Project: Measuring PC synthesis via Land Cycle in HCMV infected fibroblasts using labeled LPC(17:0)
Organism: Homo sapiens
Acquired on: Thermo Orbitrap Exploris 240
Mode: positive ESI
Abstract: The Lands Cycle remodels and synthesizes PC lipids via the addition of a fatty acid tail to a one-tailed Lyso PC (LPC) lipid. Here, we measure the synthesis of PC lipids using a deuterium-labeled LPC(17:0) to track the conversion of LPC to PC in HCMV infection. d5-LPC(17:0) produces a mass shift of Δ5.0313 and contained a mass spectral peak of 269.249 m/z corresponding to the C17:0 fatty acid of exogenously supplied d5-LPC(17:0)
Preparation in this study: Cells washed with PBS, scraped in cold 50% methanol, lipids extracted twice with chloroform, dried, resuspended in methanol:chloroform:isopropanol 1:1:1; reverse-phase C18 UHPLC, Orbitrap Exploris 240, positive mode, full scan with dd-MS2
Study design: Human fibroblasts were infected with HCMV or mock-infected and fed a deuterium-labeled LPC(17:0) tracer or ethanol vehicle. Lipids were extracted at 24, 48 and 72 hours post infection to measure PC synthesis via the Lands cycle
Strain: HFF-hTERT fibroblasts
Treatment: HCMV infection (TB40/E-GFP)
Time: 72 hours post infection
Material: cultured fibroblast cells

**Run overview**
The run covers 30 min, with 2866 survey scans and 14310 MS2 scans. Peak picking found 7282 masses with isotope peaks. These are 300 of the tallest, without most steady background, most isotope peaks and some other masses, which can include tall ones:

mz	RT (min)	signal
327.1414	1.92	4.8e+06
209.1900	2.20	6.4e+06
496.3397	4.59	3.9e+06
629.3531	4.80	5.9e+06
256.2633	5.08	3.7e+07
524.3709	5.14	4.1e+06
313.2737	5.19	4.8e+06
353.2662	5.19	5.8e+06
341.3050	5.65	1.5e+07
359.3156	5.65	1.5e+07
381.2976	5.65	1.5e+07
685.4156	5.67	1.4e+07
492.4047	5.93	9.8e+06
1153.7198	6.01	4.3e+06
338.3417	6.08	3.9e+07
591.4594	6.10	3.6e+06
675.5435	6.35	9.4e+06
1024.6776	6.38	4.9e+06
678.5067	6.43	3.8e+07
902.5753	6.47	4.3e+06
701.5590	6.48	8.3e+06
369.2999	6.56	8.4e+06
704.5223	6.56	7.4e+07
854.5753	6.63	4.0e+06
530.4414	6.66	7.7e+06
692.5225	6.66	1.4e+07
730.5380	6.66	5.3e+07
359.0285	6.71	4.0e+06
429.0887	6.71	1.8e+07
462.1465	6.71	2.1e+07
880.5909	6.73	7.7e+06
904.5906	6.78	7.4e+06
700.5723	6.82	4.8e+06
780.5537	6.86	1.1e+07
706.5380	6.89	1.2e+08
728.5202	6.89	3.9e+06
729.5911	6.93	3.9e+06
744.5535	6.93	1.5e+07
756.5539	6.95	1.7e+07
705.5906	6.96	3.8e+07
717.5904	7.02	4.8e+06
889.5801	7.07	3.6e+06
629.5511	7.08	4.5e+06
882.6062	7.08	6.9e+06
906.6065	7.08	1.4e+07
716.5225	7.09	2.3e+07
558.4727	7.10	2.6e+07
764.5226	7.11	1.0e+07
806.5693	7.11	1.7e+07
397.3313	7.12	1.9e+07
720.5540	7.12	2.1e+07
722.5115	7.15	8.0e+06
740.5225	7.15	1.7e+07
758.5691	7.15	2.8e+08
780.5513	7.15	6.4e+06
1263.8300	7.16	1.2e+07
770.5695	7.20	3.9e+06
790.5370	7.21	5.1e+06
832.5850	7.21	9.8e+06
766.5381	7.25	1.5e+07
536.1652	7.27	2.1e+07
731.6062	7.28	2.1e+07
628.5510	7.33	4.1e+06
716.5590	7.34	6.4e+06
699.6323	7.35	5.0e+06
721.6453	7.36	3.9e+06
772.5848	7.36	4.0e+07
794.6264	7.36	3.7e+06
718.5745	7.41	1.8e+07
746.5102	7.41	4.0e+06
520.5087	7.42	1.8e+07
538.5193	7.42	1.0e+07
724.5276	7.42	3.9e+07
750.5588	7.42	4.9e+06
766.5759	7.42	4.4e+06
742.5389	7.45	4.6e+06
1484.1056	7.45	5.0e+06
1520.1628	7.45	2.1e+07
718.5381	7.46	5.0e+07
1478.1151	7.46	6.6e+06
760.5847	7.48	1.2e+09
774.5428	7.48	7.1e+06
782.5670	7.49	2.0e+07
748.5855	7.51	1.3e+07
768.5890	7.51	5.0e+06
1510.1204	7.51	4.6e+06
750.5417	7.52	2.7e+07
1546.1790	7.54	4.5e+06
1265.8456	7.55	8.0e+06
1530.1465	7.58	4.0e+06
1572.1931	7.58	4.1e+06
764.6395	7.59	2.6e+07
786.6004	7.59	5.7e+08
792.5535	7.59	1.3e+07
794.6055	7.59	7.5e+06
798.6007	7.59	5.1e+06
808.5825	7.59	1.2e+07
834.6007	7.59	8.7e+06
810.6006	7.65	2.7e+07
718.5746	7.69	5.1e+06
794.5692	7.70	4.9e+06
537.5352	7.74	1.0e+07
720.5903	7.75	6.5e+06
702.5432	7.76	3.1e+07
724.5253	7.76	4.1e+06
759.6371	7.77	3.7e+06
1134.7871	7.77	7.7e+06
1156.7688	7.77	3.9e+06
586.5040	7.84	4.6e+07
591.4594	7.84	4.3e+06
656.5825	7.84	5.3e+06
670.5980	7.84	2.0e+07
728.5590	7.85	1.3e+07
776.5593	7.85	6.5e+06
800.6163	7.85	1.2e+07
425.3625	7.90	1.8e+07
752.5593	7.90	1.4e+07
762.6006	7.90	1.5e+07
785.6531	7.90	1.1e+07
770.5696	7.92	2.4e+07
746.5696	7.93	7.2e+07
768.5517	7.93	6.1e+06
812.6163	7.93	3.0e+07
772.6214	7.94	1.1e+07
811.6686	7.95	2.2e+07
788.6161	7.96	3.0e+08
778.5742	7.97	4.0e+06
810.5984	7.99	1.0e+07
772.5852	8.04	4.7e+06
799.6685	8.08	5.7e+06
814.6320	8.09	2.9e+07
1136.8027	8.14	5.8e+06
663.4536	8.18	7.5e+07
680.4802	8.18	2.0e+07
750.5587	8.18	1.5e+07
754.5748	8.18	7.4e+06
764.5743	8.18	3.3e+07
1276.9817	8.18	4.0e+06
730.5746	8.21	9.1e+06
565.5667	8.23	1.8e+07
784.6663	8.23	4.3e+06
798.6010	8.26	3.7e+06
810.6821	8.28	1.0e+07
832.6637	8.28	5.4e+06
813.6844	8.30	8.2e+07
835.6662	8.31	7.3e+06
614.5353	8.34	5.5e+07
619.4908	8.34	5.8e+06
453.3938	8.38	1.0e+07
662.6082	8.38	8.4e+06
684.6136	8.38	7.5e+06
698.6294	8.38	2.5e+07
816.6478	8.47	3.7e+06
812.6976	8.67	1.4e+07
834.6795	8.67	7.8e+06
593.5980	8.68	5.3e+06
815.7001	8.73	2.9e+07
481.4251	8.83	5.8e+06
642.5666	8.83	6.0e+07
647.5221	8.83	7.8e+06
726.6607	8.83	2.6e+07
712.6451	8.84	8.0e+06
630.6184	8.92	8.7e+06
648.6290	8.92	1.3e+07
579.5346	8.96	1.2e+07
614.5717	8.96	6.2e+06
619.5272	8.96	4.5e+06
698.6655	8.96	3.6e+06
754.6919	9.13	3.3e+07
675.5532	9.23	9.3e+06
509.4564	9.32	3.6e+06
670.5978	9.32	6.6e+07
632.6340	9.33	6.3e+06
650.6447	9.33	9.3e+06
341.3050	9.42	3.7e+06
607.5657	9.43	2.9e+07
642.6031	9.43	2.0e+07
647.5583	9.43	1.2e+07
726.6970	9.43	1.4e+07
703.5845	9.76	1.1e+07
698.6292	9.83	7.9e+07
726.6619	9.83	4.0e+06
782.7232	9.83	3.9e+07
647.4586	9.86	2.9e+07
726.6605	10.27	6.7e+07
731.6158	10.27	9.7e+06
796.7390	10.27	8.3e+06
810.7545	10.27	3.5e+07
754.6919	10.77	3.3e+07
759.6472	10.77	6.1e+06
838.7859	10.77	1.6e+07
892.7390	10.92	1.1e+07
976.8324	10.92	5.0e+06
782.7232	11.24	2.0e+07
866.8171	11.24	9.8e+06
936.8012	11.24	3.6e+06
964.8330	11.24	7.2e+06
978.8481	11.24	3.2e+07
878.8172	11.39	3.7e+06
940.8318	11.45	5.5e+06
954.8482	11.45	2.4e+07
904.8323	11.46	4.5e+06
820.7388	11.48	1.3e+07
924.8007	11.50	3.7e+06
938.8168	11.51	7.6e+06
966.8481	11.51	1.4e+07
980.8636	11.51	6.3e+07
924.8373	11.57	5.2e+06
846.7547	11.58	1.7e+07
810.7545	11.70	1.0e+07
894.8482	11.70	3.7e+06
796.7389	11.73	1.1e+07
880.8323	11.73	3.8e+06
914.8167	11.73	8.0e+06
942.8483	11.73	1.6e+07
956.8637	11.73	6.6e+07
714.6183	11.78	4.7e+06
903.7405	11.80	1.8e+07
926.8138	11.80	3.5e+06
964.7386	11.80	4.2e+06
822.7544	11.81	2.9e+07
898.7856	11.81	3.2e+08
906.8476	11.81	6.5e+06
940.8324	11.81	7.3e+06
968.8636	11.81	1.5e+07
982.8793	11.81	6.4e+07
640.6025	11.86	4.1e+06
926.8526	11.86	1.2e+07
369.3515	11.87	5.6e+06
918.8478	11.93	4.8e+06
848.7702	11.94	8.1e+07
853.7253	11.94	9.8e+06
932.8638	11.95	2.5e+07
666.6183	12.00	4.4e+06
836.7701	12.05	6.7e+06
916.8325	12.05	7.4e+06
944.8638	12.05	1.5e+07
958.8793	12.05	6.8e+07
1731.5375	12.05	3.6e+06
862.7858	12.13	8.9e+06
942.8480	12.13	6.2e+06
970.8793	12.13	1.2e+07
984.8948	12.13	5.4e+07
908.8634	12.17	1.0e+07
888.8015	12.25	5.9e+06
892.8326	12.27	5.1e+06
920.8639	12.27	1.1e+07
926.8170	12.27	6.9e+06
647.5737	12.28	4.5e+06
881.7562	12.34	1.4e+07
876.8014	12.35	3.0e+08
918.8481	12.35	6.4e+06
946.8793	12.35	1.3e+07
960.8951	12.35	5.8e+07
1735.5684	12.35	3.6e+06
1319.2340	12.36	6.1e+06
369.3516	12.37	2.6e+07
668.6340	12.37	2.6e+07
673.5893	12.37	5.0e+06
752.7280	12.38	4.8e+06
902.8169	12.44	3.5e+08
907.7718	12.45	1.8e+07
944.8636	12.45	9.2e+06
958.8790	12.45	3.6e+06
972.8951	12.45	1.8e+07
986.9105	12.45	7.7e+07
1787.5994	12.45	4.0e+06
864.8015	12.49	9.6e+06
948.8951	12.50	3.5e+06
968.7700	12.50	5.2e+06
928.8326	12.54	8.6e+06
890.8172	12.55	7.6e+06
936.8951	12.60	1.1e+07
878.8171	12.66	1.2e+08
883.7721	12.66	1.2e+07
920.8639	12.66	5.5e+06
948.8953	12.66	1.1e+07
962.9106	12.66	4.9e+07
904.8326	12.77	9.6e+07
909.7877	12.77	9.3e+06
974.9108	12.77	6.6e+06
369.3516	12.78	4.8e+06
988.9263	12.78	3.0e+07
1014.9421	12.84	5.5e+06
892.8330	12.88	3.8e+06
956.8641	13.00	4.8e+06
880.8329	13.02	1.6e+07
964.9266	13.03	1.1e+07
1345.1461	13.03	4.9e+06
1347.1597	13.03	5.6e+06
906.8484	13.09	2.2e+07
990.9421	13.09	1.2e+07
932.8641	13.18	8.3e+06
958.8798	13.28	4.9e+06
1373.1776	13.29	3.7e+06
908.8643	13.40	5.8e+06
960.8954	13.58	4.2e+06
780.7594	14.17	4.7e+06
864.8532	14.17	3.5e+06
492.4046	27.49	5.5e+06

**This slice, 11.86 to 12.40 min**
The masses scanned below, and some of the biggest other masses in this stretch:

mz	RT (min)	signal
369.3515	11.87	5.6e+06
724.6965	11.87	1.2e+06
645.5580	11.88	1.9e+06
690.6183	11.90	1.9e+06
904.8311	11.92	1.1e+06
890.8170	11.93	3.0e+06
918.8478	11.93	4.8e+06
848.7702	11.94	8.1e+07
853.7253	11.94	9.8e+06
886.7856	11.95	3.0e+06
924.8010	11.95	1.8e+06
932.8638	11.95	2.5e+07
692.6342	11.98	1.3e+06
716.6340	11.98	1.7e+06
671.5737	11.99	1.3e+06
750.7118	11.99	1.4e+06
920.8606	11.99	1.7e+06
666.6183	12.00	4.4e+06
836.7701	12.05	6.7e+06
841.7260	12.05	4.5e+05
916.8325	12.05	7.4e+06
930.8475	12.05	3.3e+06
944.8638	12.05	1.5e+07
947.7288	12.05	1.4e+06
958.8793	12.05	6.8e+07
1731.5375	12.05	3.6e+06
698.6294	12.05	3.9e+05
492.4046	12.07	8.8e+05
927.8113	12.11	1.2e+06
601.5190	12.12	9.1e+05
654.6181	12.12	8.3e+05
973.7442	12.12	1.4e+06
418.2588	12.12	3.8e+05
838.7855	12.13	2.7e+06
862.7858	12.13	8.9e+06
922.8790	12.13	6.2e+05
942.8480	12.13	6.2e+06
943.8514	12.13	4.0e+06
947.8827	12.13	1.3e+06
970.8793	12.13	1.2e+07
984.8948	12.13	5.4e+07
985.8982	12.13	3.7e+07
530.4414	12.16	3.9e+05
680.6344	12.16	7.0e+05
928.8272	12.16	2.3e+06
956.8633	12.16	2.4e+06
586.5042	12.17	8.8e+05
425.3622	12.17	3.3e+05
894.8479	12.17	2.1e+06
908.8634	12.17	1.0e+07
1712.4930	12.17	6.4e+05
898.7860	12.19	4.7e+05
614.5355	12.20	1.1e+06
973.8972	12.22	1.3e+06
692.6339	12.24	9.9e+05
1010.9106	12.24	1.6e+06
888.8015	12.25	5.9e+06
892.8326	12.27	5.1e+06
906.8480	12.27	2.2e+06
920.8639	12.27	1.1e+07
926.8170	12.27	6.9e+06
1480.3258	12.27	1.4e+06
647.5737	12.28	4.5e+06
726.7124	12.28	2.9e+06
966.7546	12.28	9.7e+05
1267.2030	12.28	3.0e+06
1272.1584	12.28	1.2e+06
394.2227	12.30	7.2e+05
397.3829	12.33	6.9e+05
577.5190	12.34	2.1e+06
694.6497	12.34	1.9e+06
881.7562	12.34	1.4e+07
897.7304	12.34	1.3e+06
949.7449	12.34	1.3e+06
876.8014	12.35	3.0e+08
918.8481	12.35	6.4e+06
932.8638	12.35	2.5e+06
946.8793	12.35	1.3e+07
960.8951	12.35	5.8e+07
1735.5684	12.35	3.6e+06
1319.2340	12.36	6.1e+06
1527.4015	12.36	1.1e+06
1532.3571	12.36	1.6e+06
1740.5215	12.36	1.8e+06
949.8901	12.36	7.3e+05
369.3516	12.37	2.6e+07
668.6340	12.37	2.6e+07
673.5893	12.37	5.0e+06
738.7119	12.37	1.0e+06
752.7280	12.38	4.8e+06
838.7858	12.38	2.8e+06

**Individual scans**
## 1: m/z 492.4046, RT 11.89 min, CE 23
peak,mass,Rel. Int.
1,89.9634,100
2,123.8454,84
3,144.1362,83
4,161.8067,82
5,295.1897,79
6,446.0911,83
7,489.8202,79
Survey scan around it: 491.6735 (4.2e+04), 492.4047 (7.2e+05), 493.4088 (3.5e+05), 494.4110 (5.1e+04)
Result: Best ion formula, uncertain: C30H54NO4+. This scan alone may not settle the call. Some main peaks are unassigned, so the spectrum may be mixed.

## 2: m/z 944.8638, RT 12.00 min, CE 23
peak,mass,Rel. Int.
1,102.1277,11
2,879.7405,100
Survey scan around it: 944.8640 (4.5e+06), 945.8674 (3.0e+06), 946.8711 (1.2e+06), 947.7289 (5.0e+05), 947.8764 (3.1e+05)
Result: Best ion formula, uncertain: C60H114NO6+. Some main peaks are unassigned, so the spectrum may be mixed.

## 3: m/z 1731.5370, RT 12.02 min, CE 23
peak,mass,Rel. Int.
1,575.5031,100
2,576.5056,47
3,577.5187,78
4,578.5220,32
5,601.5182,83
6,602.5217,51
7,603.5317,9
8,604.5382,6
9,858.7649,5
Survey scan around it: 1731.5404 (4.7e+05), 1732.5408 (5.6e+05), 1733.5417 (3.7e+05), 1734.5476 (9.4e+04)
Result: Ion formula C110H204NO12+; adduct and structure open. This ion alone may not settle the call. Some main peaks are unassigned, so the spectrum may be mixed.

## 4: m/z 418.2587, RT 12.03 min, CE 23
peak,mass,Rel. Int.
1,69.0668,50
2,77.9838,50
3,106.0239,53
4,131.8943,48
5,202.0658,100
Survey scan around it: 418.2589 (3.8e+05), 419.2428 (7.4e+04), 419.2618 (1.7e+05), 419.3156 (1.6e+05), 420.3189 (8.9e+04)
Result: Best ion formula, uncertain: C24H36NO5+. This ion alone may not settle the call. Some main peaks are unassigned, so the spectrum may be mixed.

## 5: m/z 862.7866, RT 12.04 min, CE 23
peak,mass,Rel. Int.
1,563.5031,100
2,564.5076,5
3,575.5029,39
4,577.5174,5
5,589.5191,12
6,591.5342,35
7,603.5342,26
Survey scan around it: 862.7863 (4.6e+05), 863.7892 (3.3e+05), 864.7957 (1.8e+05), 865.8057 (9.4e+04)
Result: [M+NH4]+ of TG 51:2, C54H100O6 (rule-based lipid annotation).
Annotated peaks: 563.5031 C36H67O4+ | 575.5029 C37H67O4+ | 577.5174 C37H69O4+ | 589.5191 C38H69O4+ | 591.5342 C38H71O4+ | 603.5342 C39H71O4+

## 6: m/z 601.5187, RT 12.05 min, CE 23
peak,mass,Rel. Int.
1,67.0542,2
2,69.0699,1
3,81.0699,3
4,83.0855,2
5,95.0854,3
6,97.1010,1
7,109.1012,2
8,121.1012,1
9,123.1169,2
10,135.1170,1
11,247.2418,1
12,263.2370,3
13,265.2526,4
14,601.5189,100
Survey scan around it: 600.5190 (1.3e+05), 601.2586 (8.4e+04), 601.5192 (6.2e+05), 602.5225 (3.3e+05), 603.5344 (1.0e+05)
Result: Ion formula C39H69O4+; adduct and structure open.
Annotated peaks: 67.0542 C5H7+ | 69.0699 C5H9+ | 81.0699 C6H9+ | 83.0855 C6H11+ | 95.0854 C7H11+ | 97.1010 C7H13+ | 109.1012 C8H13+ | 121.1012 C9H13+ | 123.1169 C9H15+ | 135.1170 C10H15+ | 247.2418 C18H31+ | 263.2370 C18H31O+ | 265.2526 C18H33O+ | 601.5189 C39H69O4+ (precursor)

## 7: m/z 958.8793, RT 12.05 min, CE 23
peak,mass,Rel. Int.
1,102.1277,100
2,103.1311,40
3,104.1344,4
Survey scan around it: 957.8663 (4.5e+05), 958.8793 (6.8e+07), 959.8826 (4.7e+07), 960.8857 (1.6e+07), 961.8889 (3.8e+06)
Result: Best ion formula, uncertain: C61H116NO6+.

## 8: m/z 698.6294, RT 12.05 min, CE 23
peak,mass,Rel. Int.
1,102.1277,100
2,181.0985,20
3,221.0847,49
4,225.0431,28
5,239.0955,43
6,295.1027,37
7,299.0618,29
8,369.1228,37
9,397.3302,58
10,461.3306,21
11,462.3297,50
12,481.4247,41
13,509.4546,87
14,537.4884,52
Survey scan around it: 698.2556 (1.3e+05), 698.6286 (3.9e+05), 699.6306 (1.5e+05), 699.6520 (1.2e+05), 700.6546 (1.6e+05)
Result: Ion formula C42H84NO6+; adduct and structure open.

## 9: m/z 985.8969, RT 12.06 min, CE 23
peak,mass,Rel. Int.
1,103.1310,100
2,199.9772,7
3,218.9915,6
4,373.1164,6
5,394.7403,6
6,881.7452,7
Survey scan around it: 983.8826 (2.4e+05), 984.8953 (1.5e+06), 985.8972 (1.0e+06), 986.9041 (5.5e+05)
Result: Best ion formula, uncertain: C63H118NO6+. What was isolated is the M+1 isotope of that ion.

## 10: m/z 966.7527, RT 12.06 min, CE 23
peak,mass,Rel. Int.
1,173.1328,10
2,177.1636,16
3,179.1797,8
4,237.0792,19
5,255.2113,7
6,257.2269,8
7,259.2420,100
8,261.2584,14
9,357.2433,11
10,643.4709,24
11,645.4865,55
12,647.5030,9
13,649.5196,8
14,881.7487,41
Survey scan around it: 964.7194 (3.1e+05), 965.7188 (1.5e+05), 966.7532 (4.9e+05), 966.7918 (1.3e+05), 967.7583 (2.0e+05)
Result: Lipid: TG 60:13 (C63H96O6, [M+NH4]+).
Annotated peaks: 173.1328 C13H17+ | 177.1636 C13H21+ | 179.1797 C13H23+ | 237.0792 C15H11NO2+• | 255.2113 C19H27+ | 257.2269 C19H29+ | 259.2420 C19H31+ | 261.2584 C19H33+ | 357.2433 C23H33O3+ | 643.4709 C43H63O4+ | 645.4865 C43H65O4+ | 647.5030 C43H67O4+ | 649.5196 C43H69O4+

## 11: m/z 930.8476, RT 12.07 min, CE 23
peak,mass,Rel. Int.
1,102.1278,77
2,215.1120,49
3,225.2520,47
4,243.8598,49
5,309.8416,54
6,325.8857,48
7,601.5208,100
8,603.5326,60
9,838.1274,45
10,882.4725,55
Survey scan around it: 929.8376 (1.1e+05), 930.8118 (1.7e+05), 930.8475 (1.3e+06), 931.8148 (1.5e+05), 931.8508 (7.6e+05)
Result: Best ion formula, uncertain: C59H112NO6+.

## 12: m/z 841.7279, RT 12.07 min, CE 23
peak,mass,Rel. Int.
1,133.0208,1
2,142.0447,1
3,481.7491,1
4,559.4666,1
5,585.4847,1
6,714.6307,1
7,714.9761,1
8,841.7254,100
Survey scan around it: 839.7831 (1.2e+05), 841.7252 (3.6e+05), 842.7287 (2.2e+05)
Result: Best ion formula, uncertain: C54H97O6+.

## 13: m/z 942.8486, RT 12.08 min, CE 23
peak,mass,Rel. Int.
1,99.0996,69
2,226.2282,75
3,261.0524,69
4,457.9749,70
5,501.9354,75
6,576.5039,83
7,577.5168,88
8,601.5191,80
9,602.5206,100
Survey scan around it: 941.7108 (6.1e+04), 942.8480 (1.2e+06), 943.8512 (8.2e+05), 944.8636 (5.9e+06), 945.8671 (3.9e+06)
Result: Best ion formula, uncertain: C60H112NO6+.

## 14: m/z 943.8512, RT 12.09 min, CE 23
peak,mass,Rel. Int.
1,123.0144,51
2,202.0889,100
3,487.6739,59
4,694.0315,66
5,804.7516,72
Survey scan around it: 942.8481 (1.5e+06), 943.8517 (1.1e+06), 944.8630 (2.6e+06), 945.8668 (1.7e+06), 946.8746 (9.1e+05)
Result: Best ion formula, uncertain: C60H112NO6+. What was isolated is the M+1 isotope of that ion.

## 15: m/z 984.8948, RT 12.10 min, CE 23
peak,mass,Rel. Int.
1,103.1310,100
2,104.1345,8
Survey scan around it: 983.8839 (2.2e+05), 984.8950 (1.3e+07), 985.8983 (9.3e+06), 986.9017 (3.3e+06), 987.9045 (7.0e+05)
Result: Best ion formula, uncertain: C63H118NO6+. Some main peaks are unassigned, so the spectrum may be mixed.

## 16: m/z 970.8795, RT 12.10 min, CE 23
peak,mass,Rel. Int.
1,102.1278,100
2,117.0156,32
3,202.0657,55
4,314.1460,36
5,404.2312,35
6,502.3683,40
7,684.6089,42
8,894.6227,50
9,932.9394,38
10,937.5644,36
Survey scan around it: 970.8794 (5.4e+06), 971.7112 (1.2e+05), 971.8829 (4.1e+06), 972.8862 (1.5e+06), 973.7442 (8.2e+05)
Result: Best ion formula, uncertain: C62H116NO6+.

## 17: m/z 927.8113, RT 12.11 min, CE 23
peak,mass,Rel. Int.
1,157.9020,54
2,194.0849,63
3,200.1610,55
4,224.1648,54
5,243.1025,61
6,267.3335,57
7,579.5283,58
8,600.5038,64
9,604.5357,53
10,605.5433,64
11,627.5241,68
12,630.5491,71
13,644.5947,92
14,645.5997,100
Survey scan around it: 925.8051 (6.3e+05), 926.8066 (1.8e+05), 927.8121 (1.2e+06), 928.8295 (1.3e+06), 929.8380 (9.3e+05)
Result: Ion formula C58H107N2O6+; adduct and structure open. This ion alone may not settle the call.

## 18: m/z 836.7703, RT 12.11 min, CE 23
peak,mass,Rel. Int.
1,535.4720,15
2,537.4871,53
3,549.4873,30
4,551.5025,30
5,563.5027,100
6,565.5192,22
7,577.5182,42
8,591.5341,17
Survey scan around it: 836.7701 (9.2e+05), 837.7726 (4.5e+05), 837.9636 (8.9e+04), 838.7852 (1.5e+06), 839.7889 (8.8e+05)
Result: Lipid: TG 49:1 (C52H98O6, [M+NH4]+).
Annotated peaks: 535.4720 C34H63O4+ | 537.4871 C34H65O4+ | 549.4873 C35H65O4+ | 551.5025 C35H67O4+ | 563.5027 C36H67O4+ | 565.5192 C36H69O4+ | 577.5182 C37H69O4+ | 591.5341 C38H71O4+

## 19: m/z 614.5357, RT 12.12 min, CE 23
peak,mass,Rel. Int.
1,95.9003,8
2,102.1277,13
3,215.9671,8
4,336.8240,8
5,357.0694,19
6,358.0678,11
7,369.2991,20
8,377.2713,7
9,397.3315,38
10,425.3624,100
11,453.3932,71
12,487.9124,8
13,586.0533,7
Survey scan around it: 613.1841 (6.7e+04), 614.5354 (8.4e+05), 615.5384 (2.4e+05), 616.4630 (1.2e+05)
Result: Ion C36H72NO6+, likely [M+NH4]+ of C36H68O6; structure open. Likely class: Glycerolipids.
Annotated peaks: 369.2991 C22H41O4+ | 397.3315 C24H45O4+ | 425.3624 C26H49O4+ | 453.3932 C28H53O4+

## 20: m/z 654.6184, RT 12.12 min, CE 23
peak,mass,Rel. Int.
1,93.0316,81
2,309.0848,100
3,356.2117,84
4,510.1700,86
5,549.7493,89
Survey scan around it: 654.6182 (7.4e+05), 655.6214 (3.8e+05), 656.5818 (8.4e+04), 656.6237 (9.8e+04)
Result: Best ion formula, uncertain: C44H80NO2+. This ion alone may not settle the call. Some main peaks are unassigned, so the spectrum may be mixed.

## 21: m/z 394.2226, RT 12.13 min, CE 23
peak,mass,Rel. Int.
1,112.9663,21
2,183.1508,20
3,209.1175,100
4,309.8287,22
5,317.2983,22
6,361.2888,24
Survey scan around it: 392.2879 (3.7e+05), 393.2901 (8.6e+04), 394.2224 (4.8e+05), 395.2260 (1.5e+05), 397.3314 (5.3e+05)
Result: Best ion formula, uncertain: C21H32NO6+. This scan alone may not settle the call.

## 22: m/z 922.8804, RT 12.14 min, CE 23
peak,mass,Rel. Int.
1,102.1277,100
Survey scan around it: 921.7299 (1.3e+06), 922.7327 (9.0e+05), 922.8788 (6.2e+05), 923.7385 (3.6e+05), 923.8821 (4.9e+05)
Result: Best ion formula, uncertain: C58H116NO6+. Likely class: Glycerolipids. The spectrum may be mixed.

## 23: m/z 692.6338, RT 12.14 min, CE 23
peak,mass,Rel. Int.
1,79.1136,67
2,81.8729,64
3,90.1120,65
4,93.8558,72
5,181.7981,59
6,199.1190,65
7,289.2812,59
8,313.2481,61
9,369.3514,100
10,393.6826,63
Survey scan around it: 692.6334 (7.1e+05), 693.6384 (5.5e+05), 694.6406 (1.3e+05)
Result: Fragments are those of a cholesteryl ester. Mass fits CE 20:3, C47H78O2, as [M+NH4]+.
Annotated peaks: 369.3514 C27H45+

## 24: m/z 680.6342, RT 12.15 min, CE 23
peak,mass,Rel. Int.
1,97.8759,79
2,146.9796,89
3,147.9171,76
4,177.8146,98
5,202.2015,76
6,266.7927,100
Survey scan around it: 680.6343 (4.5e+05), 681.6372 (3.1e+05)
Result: Likely inorganic or metal-containing ion.

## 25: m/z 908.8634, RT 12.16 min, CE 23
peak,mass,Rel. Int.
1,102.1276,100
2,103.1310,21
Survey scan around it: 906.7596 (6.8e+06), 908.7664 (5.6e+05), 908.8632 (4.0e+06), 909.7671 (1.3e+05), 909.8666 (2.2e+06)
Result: Ion formula C57H114NO6+; adduct and structure open.

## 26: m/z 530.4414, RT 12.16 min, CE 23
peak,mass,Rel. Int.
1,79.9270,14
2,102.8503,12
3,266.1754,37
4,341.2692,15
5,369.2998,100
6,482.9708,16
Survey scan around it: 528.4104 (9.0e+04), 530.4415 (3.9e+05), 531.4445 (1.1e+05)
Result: Ion formula C30H60NO6+; adduct and structure open.
Annotated peaks: 266.1754 C15H24NO3+ | 341.2692 C20H37O4+ | 369.2998 C22H41O4+

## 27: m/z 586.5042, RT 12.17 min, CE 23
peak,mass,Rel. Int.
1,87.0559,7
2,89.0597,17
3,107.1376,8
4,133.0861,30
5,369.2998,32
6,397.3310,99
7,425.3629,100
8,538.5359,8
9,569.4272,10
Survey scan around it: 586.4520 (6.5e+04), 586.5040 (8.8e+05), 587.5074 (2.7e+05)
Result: Best ion formula, uncertain: C34H68NO6+.
Annotated peaks: 369.2998 C22H41O4+ | 397.3310 C24H45O4+ | 425.3629 C26H49O4+

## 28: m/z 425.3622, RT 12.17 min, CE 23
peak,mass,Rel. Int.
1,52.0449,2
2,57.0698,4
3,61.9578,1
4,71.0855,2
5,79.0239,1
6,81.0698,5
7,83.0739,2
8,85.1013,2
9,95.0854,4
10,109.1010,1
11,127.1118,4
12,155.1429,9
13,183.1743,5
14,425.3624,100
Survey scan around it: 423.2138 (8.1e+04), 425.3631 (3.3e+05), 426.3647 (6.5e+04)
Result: Ion formula C26H49O4+; adduct and structure open. May be an in-source fragment.
Annotated peaks: 57.0698 C4H9+ | 71.0855 C5H11+ | 81.0698 C6H9+ | 85.1013 C6H13+ | 95.0854 C7H11+ | 109.1010 C8H13+ | 127.1118 C8H15O+ | 155.1429 C10H19O+ | 183.1743 C12H23O+ | 425.3624 C26H49O4+ (precursor)

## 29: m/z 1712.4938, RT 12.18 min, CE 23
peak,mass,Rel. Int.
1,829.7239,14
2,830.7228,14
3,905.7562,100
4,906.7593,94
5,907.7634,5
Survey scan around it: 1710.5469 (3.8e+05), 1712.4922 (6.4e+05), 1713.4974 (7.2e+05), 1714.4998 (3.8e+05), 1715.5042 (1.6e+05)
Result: Best ion formula, uncertain: C108H200NaO12+. This ion alone may not settle the call. Some main peaks are unassigned, so the spectrum may be mixed.

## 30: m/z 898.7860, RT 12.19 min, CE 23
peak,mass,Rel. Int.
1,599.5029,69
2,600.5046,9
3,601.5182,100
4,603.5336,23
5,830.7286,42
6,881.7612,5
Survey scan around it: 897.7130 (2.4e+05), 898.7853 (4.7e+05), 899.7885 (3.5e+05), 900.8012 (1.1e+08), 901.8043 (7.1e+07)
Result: [M+NH4]+ of TG 54:5, C57H100O6 (rule-based lipid annotation).
Annotated peaks: 599.5029 C39H67O4+ | 601.5182 C39H69O4+ | 603.5336 C39H71O4+ | 881.7612 C57H101O6+ loss of NH3

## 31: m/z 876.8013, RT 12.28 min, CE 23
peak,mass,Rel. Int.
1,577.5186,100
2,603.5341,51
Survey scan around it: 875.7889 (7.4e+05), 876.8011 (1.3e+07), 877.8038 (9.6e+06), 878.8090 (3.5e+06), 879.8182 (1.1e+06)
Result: Lipid: TG 52:2 (C55H102O6, [M+NH4]+). Only the total of carbons and double bonds is known.
Annotated peaks: 577.5186 C37H69O4+ | 603.5341 C39H71O4+

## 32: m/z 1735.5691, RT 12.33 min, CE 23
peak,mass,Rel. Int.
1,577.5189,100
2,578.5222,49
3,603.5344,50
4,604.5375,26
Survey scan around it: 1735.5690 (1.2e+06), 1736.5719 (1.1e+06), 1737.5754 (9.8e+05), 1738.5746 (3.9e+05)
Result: Comes out with scan 31, and the two masses fit one molecule, C55H102O6, as [M+NH4]+ there and [2M+NH4]+ here. So this ion is probably C110H208NO12+.

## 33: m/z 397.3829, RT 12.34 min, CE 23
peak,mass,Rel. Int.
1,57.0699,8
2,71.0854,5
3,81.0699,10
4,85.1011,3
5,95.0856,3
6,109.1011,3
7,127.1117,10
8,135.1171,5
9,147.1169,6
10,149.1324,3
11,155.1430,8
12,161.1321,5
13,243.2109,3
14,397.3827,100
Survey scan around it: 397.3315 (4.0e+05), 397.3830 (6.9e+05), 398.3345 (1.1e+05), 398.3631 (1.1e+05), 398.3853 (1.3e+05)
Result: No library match. No formula scored well.

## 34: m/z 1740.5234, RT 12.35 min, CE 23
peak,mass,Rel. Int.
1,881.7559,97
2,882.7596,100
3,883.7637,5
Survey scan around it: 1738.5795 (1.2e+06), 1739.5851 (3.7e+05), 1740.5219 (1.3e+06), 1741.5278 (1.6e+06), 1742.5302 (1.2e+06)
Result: Elutes with scan 31, and the two masses fit one molecule, C55H102O6, as [M+NH4]+ there and [2M+Na]+ here. That would make the ion C110H204NaO12+.

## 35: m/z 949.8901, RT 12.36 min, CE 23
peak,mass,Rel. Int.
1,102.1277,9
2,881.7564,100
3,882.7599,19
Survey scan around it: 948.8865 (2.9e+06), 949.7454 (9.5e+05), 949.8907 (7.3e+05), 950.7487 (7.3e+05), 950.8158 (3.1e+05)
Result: Ion formula C59H117N2O6+; adduct and structure open. This ion alone may not settle the call. Some main peaks are unassigned, so the spectrum may be mixed. The spectrum may be mixed.

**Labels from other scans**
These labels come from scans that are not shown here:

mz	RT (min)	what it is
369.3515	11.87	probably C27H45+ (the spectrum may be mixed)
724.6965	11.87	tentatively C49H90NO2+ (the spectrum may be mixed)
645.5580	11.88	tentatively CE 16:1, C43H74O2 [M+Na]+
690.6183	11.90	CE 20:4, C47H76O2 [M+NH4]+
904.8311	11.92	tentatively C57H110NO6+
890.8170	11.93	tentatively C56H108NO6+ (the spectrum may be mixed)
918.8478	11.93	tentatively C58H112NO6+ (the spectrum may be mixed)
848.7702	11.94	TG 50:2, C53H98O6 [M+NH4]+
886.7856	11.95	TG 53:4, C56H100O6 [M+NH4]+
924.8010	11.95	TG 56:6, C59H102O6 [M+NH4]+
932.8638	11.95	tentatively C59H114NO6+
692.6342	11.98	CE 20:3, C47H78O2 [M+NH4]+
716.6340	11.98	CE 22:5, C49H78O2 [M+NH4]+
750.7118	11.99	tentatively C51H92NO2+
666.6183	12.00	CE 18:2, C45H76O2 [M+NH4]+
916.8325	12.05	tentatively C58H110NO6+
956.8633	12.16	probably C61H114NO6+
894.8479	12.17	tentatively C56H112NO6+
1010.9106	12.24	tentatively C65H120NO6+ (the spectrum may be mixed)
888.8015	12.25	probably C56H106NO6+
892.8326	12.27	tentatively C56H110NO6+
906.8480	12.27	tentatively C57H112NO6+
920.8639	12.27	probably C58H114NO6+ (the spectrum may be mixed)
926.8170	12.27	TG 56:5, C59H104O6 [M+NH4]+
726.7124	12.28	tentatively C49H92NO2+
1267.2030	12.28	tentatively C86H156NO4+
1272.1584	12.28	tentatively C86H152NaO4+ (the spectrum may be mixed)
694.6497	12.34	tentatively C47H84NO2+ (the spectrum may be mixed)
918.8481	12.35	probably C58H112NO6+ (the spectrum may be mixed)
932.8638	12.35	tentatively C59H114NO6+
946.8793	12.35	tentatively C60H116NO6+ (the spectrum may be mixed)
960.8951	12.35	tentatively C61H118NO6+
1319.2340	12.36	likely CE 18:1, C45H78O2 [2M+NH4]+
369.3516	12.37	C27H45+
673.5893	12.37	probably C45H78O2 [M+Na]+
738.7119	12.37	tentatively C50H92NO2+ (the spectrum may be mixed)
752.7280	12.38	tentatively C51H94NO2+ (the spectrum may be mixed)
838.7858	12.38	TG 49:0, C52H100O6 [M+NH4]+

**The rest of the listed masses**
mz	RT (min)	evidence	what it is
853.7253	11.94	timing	probably [M+Na]+ of the molecule that gives 848.7702 (TG 50:2)
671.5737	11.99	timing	probably [M+Na]+ of the molecule that gives 666.6183 (CE 18:2)
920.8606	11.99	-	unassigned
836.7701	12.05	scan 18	TG 49:1, C52H98O6 [M+NH4]+
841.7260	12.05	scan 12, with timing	tentatively C54H97O6+, though it may just be [M+Na]+ of the molecule that gives 836.7701 (TG 49:1)
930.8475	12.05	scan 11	tentatively C59H112NO6+
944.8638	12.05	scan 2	tentatively C60H114NO6+ (the spectrum may be mixed)
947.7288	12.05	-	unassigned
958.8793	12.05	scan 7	tentatively C61H116NO6+
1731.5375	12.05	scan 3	probably C110H204NO12+ (the spectrum may be mixed)
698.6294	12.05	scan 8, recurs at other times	probably C42H84NO6+ (perhaps background, or a peak's tail)
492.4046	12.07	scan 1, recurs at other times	tentatively C30H54NO4+ (the spectrum may be mixed) (perhaps background, or a peak's tail)
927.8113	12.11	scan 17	probably C58H107N2O6+
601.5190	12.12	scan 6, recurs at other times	C39H69O4+ (perhaps background, or a peak's tail)
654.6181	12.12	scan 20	tentatively C44H80NO2+ (the spectrum may be mixed)
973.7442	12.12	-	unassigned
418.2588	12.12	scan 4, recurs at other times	tentatively C24H36NO5+ (the spectrum may be mixed) (perhaps background, or a peak's tail)
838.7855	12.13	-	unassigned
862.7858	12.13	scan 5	TG 51:2, C54H100O6 [M+NH4]+
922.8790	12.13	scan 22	tentatively C58H116NO6+ (the spectrum may be mixed)
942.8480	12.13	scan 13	tentatively C60H112NO6+
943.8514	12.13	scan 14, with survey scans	probably an isotope peak of 942.8480
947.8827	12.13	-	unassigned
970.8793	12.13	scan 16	tentatively C62H116NO6+
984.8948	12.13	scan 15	tentatively C63H118NO6+ (the spectrum may be mixed)
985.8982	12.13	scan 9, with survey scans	probably an isotope peak of 984.8948
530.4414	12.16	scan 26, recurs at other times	C30H60NO6+ (perhaps background, or a peak's tail)
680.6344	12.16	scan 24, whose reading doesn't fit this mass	unassigned
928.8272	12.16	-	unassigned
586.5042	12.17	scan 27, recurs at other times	tentatively C34H68NO6+ (perhaps background, or a peak's tail)
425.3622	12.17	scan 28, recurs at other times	C26H49O4+ (perhaps background, or a peak's tail)
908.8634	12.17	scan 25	C57H114NO6+
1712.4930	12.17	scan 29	tentatively C108H200NaO12+ (the spectrum may be mixed)
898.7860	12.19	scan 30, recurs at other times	TG 54:5, C57H100O6 [M+NH4]+ (perhaps background, or a peak's tail)
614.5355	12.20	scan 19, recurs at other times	probably C36H68O6 [M+NH4]+ (perhaps background, or a peak's tail)
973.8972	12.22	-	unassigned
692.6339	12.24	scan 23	CE 20:3, C47H78O2 [M+NH4]+
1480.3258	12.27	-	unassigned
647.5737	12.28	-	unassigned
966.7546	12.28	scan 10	TG 60:13, C63H96O6 [M+NH4]+
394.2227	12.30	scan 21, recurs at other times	tentatively C21H32NO6+ (perhaps background, or a peak's tail)
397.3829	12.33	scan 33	unassigned
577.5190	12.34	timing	probably an in-source fragment of the molecule that gives 876.8014 (TG 52:2)
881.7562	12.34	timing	probably [M+Na]+ of the molecule that gives 876.8014 (TG 52:2)
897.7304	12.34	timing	probably [M+K]+ of the molecule that gives 876.8014 (TG 52:2)
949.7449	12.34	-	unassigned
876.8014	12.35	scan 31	TG 52:2, C55H102O6 [M+NH4]+
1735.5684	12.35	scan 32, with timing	probably [2M+NH4]+ of the molecule that gives 876.8014 (TG 52:2)
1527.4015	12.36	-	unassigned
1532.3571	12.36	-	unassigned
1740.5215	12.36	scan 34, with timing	probably [2M+Na]+ of the molecule that gives 876.8014 (TG 52:2)
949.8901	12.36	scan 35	probably C59H117N2O6+ (the spectrum may be mixed)
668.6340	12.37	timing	probably [M+NH4]+ of the molecule that gives 673.5893 (C45H78O2)

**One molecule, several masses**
- At 11.94 min, 2 masses probably come from one molecule, TG 50:2 (C53H98O6): 848.7702 [M+NH4]+ and 853.7253 [M+Na]+.
- At 12.00 min, 2 masses probably come from one molecule, CE 18:2 (C45H76O2): 666.6183 [M+NH4]+ and 671.5737 [M+Na]+.
- At 12.35 min, 6 masses probably come from one molecule, TG 52:2 (C55H102O6): 876.8014 [M+NH4]+, 881.7562 [M+Na]+, 897.7304 [M+K]+, 1740.5215 [2M+Na]+, 1735.5684 [2M+NH4]+ and 577.5190 fragment.
- At 12.37 min, 2 masses probably come from one molecule, C45H78O2: 673.5893 [M+Na]+ and 668.6340 [M+NH4]+.